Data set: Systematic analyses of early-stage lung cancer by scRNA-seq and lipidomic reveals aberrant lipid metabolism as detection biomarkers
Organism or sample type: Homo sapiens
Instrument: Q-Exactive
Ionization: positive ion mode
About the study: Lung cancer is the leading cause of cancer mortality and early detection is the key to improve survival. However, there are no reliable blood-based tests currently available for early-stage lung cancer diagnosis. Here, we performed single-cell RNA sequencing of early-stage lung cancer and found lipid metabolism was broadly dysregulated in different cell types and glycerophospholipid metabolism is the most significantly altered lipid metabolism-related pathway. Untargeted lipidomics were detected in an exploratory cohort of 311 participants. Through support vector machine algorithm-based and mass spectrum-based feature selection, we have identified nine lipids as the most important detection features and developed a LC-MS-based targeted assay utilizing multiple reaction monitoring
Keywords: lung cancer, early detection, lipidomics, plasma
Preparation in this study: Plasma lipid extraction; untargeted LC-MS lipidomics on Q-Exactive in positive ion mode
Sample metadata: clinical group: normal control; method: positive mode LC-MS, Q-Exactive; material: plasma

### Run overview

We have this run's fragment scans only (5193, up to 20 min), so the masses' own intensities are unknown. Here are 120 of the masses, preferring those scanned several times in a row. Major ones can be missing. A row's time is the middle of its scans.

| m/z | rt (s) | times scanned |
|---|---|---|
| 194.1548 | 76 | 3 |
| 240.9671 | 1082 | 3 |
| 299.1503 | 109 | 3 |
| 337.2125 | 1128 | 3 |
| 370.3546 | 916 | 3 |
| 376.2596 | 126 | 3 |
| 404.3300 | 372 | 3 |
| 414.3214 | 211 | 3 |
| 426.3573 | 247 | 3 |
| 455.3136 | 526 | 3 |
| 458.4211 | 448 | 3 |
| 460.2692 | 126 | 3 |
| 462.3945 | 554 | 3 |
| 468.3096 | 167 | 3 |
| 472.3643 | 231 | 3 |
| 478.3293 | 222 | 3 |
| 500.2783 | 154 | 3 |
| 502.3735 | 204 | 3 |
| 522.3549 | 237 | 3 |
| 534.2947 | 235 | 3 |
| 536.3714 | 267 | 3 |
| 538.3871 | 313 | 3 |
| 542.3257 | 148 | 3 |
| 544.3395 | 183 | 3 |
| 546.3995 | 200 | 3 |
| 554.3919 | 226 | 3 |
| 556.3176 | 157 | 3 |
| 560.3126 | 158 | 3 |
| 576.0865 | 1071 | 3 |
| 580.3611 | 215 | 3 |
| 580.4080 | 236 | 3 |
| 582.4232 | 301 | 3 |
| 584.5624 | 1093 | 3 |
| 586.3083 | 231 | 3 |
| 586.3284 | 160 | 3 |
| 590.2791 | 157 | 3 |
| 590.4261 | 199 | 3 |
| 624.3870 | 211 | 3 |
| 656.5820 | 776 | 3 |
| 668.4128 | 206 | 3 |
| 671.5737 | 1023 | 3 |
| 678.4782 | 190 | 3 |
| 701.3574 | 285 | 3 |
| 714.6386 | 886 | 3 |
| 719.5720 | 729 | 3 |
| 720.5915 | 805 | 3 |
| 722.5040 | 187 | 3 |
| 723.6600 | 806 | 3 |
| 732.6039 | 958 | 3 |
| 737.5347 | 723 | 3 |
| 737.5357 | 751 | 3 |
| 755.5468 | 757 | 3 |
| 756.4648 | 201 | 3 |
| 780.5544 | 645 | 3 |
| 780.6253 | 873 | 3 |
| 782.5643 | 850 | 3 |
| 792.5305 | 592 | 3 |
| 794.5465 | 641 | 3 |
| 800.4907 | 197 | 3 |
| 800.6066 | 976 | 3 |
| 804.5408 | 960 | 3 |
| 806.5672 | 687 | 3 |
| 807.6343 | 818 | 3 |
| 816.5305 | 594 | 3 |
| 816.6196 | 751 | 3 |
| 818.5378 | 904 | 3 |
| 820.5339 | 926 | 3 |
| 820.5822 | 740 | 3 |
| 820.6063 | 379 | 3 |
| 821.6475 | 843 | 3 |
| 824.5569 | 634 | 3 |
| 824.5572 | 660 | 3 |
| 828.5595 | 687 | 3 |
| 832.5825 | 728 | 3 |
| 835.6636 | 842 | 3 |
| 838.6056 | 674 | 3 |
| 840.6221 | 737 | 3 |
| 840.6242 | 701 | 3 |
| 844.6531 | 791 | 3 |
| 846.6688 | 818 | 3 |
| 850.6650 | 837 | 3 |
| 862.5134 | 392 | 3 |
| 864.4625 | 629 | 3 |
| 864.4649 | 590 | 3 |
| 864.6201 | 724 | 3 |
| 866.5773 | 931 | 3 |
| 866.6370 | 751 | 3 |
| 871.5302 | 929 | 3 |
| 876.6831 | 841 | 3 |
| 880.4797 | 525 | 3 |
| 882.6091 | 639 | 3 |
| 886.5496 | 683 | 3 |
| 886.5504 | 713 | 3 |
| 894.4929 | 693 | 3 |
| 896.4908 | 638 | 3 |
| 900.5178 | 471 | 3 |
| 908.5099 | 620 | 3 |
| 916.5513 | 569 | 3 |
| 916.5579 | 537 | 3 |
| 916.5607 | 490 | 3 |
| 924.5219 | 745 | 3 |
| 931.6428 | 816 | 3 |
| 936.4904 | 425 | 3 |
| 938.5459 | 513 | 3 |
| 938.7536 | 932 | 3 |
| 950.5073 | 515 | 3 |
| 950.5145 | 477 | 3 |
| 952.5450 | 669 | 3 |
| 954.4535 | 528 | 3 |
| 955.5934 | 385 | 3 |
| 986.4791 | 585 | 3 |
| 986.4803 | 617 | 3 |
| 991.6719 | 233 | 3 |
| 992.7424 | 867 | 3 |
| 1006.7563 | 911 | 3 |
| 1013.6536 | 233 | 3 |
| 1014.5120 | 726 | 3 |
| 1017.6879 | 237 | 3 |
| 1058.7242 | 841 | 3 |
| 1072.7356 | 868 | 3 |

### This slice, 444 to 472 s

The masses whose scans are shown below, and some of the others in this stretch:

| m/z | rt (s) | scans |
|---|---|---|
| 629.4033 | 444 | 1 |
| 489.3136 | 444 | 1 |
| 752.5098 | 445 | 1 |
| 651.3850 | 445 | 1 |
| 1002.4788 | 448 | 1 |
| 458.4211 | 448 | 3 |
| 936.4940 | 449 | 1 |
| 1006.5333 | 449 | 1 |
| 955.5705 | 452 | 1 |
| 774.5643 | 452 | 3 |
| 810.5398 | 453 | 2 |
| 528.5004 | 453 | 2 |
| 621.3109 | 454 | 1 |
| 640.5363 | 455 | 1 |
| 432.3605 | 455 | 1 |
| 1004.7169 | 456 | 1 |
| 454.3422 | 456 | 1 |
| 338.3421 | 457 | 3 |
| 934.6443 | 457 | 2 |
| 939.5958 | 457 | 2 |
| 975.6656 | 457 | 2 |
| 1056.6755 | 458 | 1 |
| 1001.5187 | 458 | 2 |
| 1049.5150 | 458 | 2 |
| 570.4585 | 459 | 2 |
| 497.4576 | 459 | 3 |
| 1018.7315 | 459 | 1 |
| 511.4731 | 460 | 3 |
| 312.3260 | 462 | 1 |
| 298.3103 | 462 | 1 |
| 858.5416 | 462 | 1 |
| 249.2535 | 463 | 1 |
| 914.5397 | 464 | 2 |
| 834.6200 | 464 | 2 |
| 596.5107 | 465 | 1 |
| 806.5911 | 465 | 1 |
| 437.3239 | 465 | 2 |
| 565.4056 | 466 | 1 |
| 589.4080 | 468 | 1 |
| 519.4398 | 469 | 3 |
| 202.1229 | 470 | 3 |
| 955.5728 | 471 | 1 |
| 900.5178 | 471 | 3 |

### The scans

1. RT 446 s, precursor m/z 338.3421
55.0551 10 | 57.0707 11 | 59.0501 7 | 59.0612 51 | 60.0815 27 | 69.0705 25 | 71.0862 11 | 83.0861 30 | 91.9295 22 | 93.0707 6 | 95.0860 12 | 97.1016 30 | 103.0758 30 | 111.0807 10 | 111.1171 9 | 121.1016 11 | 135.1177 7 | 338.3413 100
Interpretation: Ion formula C22H44NO+; adduct and structure open.
Assigned peaks:
338.3413 precursor
135.1177 C10H15+
121.1016 C9H13+
111.1171 C8H15+
111.0807 C7H11O+
97.1016 C7H13+
95.0860 C7H11+
93.0707 C7H9+
83.0861 C6H11+
71.0862 C5H11+
69.0705 C5H9+
60.0815 C3H10N+
59.0501 C3H7O+
57.0707 C4H9+
55.0551 C4H7+

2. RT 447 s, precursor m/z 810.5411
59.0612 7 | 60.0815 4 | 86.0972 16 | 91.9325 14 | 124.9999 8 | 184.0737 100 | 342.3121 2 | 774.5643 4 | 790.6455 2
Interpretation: By mass alone: 86.0972 C5H12N+, 59.0612 C2H7N2+.

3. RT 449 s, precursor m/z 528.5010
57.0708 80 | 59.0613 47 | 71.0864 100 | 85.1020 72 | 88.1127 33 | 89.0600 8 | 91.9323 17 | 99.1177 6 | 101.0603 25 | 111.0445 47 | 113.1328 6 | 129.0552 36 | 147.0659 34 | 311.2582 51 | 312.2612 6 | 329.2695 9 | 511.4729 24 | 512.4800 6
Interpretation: Ion formula C32H66NO4+; adduct and structure open. Likely class: Fatty Acyls.
Assigned peaks:
511.4729 C32H63O4+ loss of NH3
329.2695 C19H37O4+
147.0659 C6H11O4+
129.0552 C6H9O3+
113.1328 C8H17+
111.0445 C6H7O2+
101.0603 C5H9O2+
99.1177 C7H15+
85.1020 C6H13+
71.0864 C5H11+
57.0708 C4H9+

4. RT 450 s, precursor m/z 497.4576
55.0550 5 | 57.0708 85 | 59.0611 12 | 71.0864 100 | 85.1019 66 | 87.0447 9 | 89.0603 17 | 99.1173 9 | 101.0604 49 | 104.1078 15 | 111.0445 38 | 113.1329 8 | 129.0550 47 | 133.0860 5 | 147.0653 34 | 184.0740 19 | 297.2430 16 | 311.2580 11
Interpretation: Ion formula C31H61O4+; adduct and structure open.
Assigned peaks:
311.2580 C19H35O3+
297.2430 C18H33O3+
147.0653 C6H11O4+
129.0550 C6H9O3+
113.1329 C8H17+
111.0445 C6H7O2+
101.0604 C5H9O2+
99.1173 C7H15+
87.0447 C4H7O2+
85.1019 C6H13+
71.0864 C5H11+
57.0708 C4H9+
55.0550 C4H7+

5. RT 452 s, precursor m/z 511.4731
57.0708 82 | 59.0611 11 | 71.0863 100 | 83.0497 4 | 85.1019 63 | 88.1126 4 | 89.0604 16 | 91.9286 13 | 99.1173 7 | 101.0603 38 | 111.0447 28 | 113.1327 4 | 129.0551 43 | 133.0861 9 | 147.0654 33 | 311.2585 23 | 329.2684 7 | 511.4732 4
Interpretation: Ion formula C32H63O4+; adduct and structure open. Likely class: Fatty Acyls.
Assigned peaks:
511.4732 precursor
329.2684 C19H37O4+
311.2585 C19H35O3+
147.0654 C6H11O4+
129.0551 C6H9O3+
113.1327 C8H17+
111.0447 C6H7O2+
101.0603 C5H9O2+
99.1173 C7H15+
85.1019 C6H13+
71.0863 C5H11+
57.0708 C4H9+

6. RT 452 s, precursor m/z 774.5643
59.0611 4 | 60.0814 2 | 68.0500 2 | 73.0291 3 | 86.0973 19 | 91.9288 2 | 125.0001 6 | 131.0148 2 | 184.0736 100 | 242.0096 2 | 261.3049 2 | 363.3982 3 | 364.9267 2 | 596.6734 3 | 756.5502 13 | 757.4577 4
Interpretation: Likely the lipid PC 34:2;O (C42H80NO9P, [M+H]+).
Assigned peaks:
125.0001 C2H6O4P+
86.0973 C5H12N+

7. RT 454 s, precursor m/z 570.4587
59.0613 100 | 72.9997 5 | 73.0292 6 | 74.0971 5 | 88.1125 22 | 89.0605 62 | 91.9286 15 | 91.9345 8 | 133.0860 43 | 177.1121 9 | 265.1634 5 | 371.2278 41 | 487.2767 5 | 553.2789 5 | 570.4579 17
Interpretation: Best ion formula, uncertain: C29H64NO9+. The call may need more than this one scan.
Assigned peaks:
570.4579 precursor
371.2278 C16H35O9+
177.1121 C8H17O4+
133.0860 C6H13O3+
89.0605 C4H9O2+
73.0292 C3H5O2+

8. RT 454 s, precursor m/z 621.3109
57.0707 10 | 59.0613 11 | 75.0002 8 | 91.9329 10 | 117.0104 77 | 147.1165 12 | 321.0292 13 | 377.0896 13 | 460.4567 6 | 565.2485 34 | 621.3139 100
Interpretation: Best ion formula, uncertain: C33H51O7P2+. A better scan would help confirm this.
Assigned peaks:
621.3139 precursor
565.2485 C29H43O7P2+ loss of C4H8
321.0292 C11H15O7P2+
147.1165 C11H15+
57.0707 C4H9+
Candidates for C33H50O7P2 [M+H]+, with the chance of each:
24% CC(C)(C)c1ccc(OP2OCC3(CO2)COP(=O)(Oc2ccc(C(C)(C)C)cc2C(C)(C)C)OC3)c(C(C)(C)C)c1
3% CC(C)(C)c1ccc(OP2(=O)OCC3(CO2)COP(=O)(c2ccc(C(C)(C)C)cc2C(C)(C)C)OC3)c(C(C)(C)C)c1 (in silico)
73% something else

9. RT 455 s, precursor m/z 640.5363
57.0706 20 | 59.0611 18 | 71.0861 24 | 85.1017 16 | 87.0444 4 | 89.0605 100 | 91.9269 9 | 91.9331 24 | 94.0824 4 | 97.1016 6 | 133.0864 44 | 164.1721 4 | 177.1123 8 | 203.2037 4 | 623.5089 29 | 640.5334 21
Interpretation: Tentatively CCCCCCCCCCCCCCCCCCOCCOCCOCCOCCOCCOCCOCCOCCO or a related isomer (C34H70O9, [M+NH4]+). Likely class: Organooxygen compounds.
Assigned peaks:
640.5334 precursor
623.5089 C34H71O9+ loss of NH3
97.1016 C7H13+
85.1017 C6H13+
71.0861 C5H11+
57.0706 C4H9+

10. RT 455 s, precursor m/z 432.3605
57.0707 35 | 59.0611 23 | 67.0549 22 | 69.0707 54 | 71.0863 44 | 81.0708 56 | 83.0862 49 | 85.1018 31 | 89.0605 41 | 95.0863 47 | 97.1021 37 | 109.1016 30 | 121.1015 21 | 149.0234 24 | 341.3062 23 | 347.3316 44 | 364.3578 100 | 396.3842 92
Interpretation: Precursor loses HCl to 396.3842. By mass alone: 121.1015 C9H13+, 109.1016 C8H13+, 97.1021 C7H13+, 95.0863 C7H11+, 89.0605 C4H9O2+, 85.1018 C6H13+, 83.0862 C6H11+, 81.0708 C6H9+, 71.0863 C5H11+, 69.0707 C5H9+, 67.0549 C5H7+, 59.0611 C2H7N2+, 57.0707 C4H9+. Possible markers: 89.0605 (polyethylene glycol unit).

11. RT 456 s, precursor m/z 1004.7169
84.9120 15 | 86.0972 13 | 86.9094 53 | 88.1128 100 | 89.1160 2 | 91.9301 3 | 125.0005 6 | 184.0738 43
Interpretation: By mass alone: 88.1128 C5H14N+, 86.0972 C5H12N+.

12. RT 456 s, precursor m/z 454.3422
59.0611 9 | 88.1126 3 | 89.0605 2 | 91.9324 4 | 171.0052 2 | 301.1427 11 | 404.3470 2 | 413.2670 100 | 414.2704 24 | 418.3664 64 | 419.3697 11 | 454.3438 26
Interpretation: Precursor loses HCl to 418.3664. By mass alone: 59.0611 C2H7N2+.

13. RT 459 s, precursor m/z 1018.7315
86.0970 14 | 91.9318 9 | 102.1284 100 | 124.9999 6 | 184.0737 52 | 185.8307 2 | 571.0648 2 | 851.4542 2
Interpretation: By mass alone: 102.1284 C6H16N+, 86.0970 C5H12N+.

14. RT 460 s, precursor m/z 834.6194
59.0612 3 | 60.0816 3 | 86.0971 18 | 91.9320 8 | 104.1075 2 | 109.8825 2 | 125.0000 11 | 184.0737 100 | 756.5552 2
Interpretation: A weak lead: PC 37:1;O2, C45H88NO10P, [M+H]+.
Assigned peaks:
125.0000 C2H6O4P+
86.0971 C5H12N+

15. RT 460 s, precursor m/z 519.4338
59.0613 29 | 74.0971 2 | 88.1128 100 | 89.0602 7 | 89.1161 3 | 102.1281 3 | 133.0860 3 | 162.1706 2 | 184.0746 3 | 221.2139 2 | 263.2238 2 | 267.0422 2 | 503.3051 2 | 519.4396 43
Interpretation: By mass alone: 89.0602 C4H9O2+, 88.1128 C5H14N+, 59.0613 C2H7N2+.

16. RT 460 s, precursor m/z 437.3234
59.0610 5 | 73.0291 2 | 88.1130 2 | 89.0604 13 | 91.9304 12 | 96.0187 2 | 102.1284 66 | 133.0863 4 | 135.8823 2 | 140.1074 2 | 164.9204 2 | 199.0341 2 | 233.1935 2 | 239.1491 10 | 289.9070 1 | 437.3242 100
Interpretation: By mass alone: 102.1284 C6H16N+, 89.0604 C4H9O2+, 59.0610 C2H7N2+. Possible markers: 89.0604 (polyethylene glycol unit).

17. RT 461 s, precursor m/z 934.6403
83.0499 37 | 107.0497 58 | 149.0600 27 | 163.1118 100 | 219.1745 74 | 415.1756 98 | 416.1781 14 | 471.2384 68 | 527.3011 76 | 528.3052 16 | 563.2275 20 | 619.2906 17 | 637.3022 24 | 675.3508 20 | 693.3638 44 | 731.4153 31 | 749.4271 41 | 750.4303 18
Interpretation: Likely CC(C)(C)c1cc(CCC(=O)OCC(CO)(COC(=O)CCc2cc(C(C)(C)C)c(O)c(C(C)(C)C)c2)COC(=O)CCc2cc(C(C)(C)C)c(O)c(C(C)(C)C)c2)cc(C(C)(C)C)c1O (C56H84O10, [M+NH4]+).
Assigned peaks:
749.4271 C44H61O10+
693.3638 C40H53O10+
637.3022 C36H45O10+
527.3011 C31H43O7+
471.2384 C27H35O7+
415.1756 C23H27O7+
219.1745 C15H23O+ from *Cc1cc(C(C)(C)C)c(O)c(C(C)(C)C)c1
163.1118 C11H15O+
149.0600 C9H9O2+
107.0497 C7H7O+ hydroxybenzyl
83.0499 C5H7O+
Candidates for C56H84O10 [M+NH4]+, with the chance of each:
75% CC(C)(C)c1cc(CCC(=O)OCC(CO)(COC(=O)CCc2cc(C(C)(C)C)c(O)c(C(C)(C)C)c2)COC(=O)CCc2cc(C(C)(C)C)c(O)c(C(C)(C)C)c2)cc(C(C)(C)C)c1O
25% something else

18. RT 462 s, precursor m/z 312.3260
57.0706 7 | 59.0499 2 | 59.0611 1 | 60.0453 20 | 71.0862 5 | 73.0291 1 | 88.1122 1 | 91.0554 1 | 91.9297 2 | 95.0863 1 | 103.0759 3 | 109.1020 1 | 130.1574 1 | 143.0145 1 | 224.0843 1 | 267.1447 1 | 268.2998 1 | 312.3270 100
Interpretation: Ion formula C20H42NO+; adduct and structure open. May be an in-source fragment.
Assigned peaks:
312.3270 precursor
268.2998 C18H38N+ loss of C2H4O
109.1020 C8H13+
95.0863 C7H11+
88.1122 C5H14N+
71.0862 C5H11+
60.0453 C2H6NO+
59.0499 C3H7O+
57.0706 C4H9+

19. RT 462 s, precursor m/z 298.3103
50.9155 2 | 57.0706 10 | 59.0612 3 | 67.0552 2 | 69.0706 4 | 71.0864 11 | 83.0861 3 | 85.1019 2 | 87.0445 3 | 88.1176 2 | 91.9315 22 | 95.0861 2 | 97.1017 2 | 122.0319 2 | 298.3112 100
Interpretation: Ion formula C19H40NO+; adduct and structure open. A better scan would help confirm this.
Assigned peaks:
298.3112 precursor
97.1017 C7H13+
95.0861 C7H11+
85.1019 C6H13+
83.0861 C6H11+
71.0864 C5H11+
69.0706 C5H9+
67.0552 C5H7+
57.0706 C4H9+

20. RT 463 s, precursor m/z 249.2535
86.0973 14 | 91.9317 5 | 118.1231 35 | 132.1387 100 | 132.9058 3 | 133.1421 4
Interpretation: By mass alone: 132.1387 C7H18NO+, 118.1231 C6H16NO+.

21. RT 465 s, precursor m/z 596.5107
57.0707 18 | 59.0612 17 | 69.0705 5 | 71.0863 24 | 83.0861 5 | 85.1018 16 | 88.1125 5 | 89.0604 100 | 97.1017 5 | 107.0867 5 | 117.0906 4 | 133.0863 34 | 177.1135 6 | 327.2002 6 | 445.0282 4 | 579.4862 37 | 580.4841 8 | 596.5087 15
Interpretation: Tentatively CCCCCCCCCCCCCCCCCCOCCOCCOCCOCCOCCOCCOCCO or a related isomer (C32H66O8, [M+NH4]+).
Assigned peaks:
596.5087 precursor
580.4841 C31H66NO8+ loss of CH4
579.4862 C32H67O8+ loss of NH3
117.0906 C6H13O2+
107.0867 C8H11+
97.1017 C7H13+
85.1018 C6H13+
83.0861 C6H11+
71.0863 C5H11+
69.0705 C5H9+
57.0707 C4H9+

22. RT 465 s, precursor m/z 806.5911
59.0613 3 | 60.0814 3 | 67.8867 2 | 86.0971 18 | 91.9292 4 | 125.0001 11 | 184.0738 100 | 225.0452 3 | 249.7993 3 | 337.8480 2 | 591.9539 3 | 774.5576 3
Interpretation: A weak lead: PC 35:1;O2, C43H84NO10P, [M+H]+.
Assigned peaks:
125.0001 C2H6O4P+
86.0971 C5H12N+

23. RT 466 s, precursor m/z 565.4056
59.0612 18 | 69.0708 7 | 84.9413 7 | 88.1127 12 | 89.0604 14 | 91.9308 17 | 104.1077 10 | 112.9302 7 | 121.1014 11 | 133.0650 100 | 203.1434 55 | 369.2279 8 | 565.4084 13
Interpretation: Likely Canthaxanthin (Euglenanone), CC(C=CC=C(C)C=CC1=C(C)C(=O)CCC1(C)C)=CC=CC=C(C)C=CC=C(C)C=CC1=C(C)C(=O)CCC1(C)C (C40H52O2, [M+H]+). Likely class: Prenol lipids.
Assigned peaks:
565.4084 precursor
203.1434 C14H19O+ from *C=C(C)C=CC1=C(C)C(=O)CCC1(C)C
133.0650 C9H9O+
121.1014 C9H13+
69.0708 C5H9+
Candidates for C40H52O2 [M+H]+, with the chance of each:
77% Canthaxanthin (Euglenanone), CC(C=CC=C(C)C=CC1=C(C)C(=O)CCC1(C)C)=CC=CC=C(C)C=CC=C(C)C=CC1=C(C)C(=O)CCC1(C)C
5% CC(C=CC=C(C)C=CC1=CC(=O)C(C)CC1(C)C)=CC=CC=C(C)C=CC=C(C)C=CC1=C(C)C(=O)CCC1(C)C
18% something else

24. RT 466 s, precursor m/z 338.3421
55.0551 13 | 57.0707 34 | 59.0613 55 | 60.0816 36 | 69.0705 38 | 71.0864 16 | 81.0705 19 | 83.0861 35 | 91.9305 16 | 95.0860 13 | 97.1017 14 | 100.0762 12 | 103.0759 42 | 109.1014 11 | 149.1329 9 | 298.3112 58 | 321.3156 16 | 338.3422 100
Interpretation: C22H44NO+; most likely C22H43NO as [M+H]+. No structure assigned.
Assigned peaks:
338.3422 precursor
321.3156 C22H41O+ loss of NH3
298.3112 C19H40NO+ loss of C3H4
149.1329 C11H17+
109.1014 C8H13+
100.0762 C5H10NO+
97.1017 C7H13+
95.0860 C7H11+
83.0861 C6H11+
81.0705 C6H9+
71.0864 C5H11+
69.0705 C5H9+
60.0816 C3H10N+
57.0707 C4H9+
55.0551 C4H7+

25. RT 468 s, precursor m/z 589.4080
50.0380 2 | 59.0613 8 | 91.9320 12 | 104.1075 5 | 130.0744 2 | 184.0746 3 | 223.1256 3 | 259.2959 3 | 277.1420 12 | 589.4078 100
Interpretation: Best ion formula, uncertain: C33H58NaO7+. This ion alone may not settle the call.

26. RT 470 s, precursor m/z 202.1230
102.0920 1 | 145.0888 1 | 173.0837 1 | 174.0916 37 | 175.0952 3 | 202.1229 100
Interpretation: Tentatively 6-ethoxy-2,4-dimethylquinoline, CCOc1ccc2nc(C)cc(C)c2c1 (C13H15NO, [M+H]+).
Assigned peaks:
202.1229 precursor
174.0916 C11H12NO+ loss of C2H4
Candidates for C13H15NO [M+H]+, with the chance of each:
67% 6-ethoxy-2,4-dimethylquinoline, CCOc1ccc2nc(C)cc(C)c2c1
33% something else

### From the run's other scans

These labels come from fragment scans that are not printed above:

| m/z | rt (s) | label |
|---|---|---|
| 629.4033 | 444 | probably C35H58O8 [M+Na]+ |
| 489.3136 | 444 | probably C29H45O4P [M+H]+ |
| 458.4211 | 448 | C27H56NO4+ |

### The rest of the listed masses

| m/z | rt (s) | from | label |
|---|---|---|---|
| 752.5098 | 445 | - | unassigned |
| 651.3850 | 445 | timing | probably [M+2Na-H]+ of the molecule that gives 629.4033 (C35H58O8) |
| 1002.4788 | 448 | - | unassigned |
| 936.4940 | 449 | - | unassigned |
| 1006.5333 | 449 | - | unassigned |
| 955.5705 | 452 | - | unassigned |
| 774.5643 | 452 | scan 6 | likely PC 34:2;O, C42H80NO9P [M+H]+ |
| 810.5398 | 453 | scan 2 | unassigned |
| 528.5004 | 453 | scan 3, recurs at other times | C32H66NO4+ (perhaps background, or a peak's tail) |
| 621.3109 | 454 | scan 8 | tentatively C33H51O7P2+ |
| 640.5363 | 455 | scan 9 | tentatively CCCCCCCCCCCCCCCCCCOCCOCCOCCOCCOCCOCCOCCOCCO or an isomer, C34H70O9 [M+NH4]+, usually a lab contaminant |
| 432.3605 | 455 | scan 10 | unassigned |
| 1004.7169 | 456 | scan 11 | unassigned |
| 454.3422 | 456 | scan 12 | unassigned |
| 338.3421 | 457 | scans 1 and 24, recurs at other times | probably C22H43NO [M+H]+ (perhaps background, or a peak's tail) |
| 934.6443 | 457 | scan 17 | likely CC(C)(C)c1cc(CCC(=O)OCC(CO)(COC(=O)CCc2cc(C(C)(C)C)c(O)c(C(C)(C)C)c2)COC(=O)CCc2cc(C(C)(C)C)c(O)c(C(C)(C)C)c2)cc(C(C)(C)C)c1O, C56H84O10 [M+NH4]+, usually a lab contaminant |
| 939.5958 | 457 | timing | probably [M+Na]+ of the molecule that gives 934.6443 (C56H84O10), usually a lab contaminant |
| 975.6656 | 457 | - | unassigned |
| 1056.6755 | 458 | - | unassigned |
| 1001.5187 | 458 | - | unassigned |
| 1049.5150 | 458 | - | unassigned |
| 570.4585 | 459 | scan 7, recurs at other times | tentatively C29H64NO9+ (perhaps background, or a peak's tail) |
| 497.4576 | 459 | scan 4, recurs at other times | C31H61O4+ (perhaps background, or a peak's tail) |
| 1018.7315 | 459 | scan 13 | unassigned |
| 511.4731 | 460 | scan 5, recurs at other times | C32H63O4+ (perhaps background, or a peak's tail) |
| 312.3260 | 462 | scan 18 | C20H42NO+ |
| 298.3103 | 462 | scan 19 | probably C19H40NO+ |
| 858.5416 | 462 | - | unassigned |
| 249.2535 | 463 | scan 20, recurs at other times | unassigned (perhaps background, or a peak's tail) |
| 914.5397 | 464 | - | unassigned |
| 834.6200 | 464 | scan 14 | tentatively PC 37:1;O2, C45H88NO10P [M+H]+ |
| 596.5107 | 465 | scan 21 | tentatively CCCCCCCCCCCCCCCCCCOCCOCCOCCOCCOCCOCCOCCO or an isomer, C32H66O8 [M+NH4]+, usually a lab contaminant |
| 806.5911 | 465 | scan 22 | tentatively PC 35:1;O2, C43H84NO10P [M+H]+ |
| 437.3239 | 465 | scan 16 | unassigned |
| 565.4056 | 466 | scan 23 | likely Canthaxanthin (Euglenanone), C40H52O2 [M+H]+ |
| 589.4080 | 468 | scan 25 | tentatively C33H58NaO7+ |
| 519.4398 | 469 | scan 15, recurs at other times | unassigned (perhaps background, or a peak's tail) |
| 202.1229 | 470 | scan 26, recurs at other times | tentatively 6-ethoxy-2,4-dimethylquinoline, C13H15NO [M+H]+ (perhaps background, or a peak's tail) |
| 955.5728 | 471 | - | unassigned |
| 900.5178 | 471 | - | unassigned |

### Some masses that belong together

- At 444 s, 2 masses probably come from one molecule, C35H58O8: 629.4033 [M+Na]+ and 651.3850 [M+2Na-H]+.
- At 457 s, 2 masses probably come from one molecule, likely CC(C)(C)c1cc(CCC(=O)OCC(CO)(COC(=O)CCc2cc(C(C)(C)C)c(O)c(C(C)(C)C)c2)COC(=O)CCc2cc(C(C)(C)C)c(O)c(C(C)(C)C)c2)cc(C(C)(C)C)c1O (C56H84O10), usually a lab contaminant: 934.6443 [M+NH4]+ and 939.5958 [M+Na]+.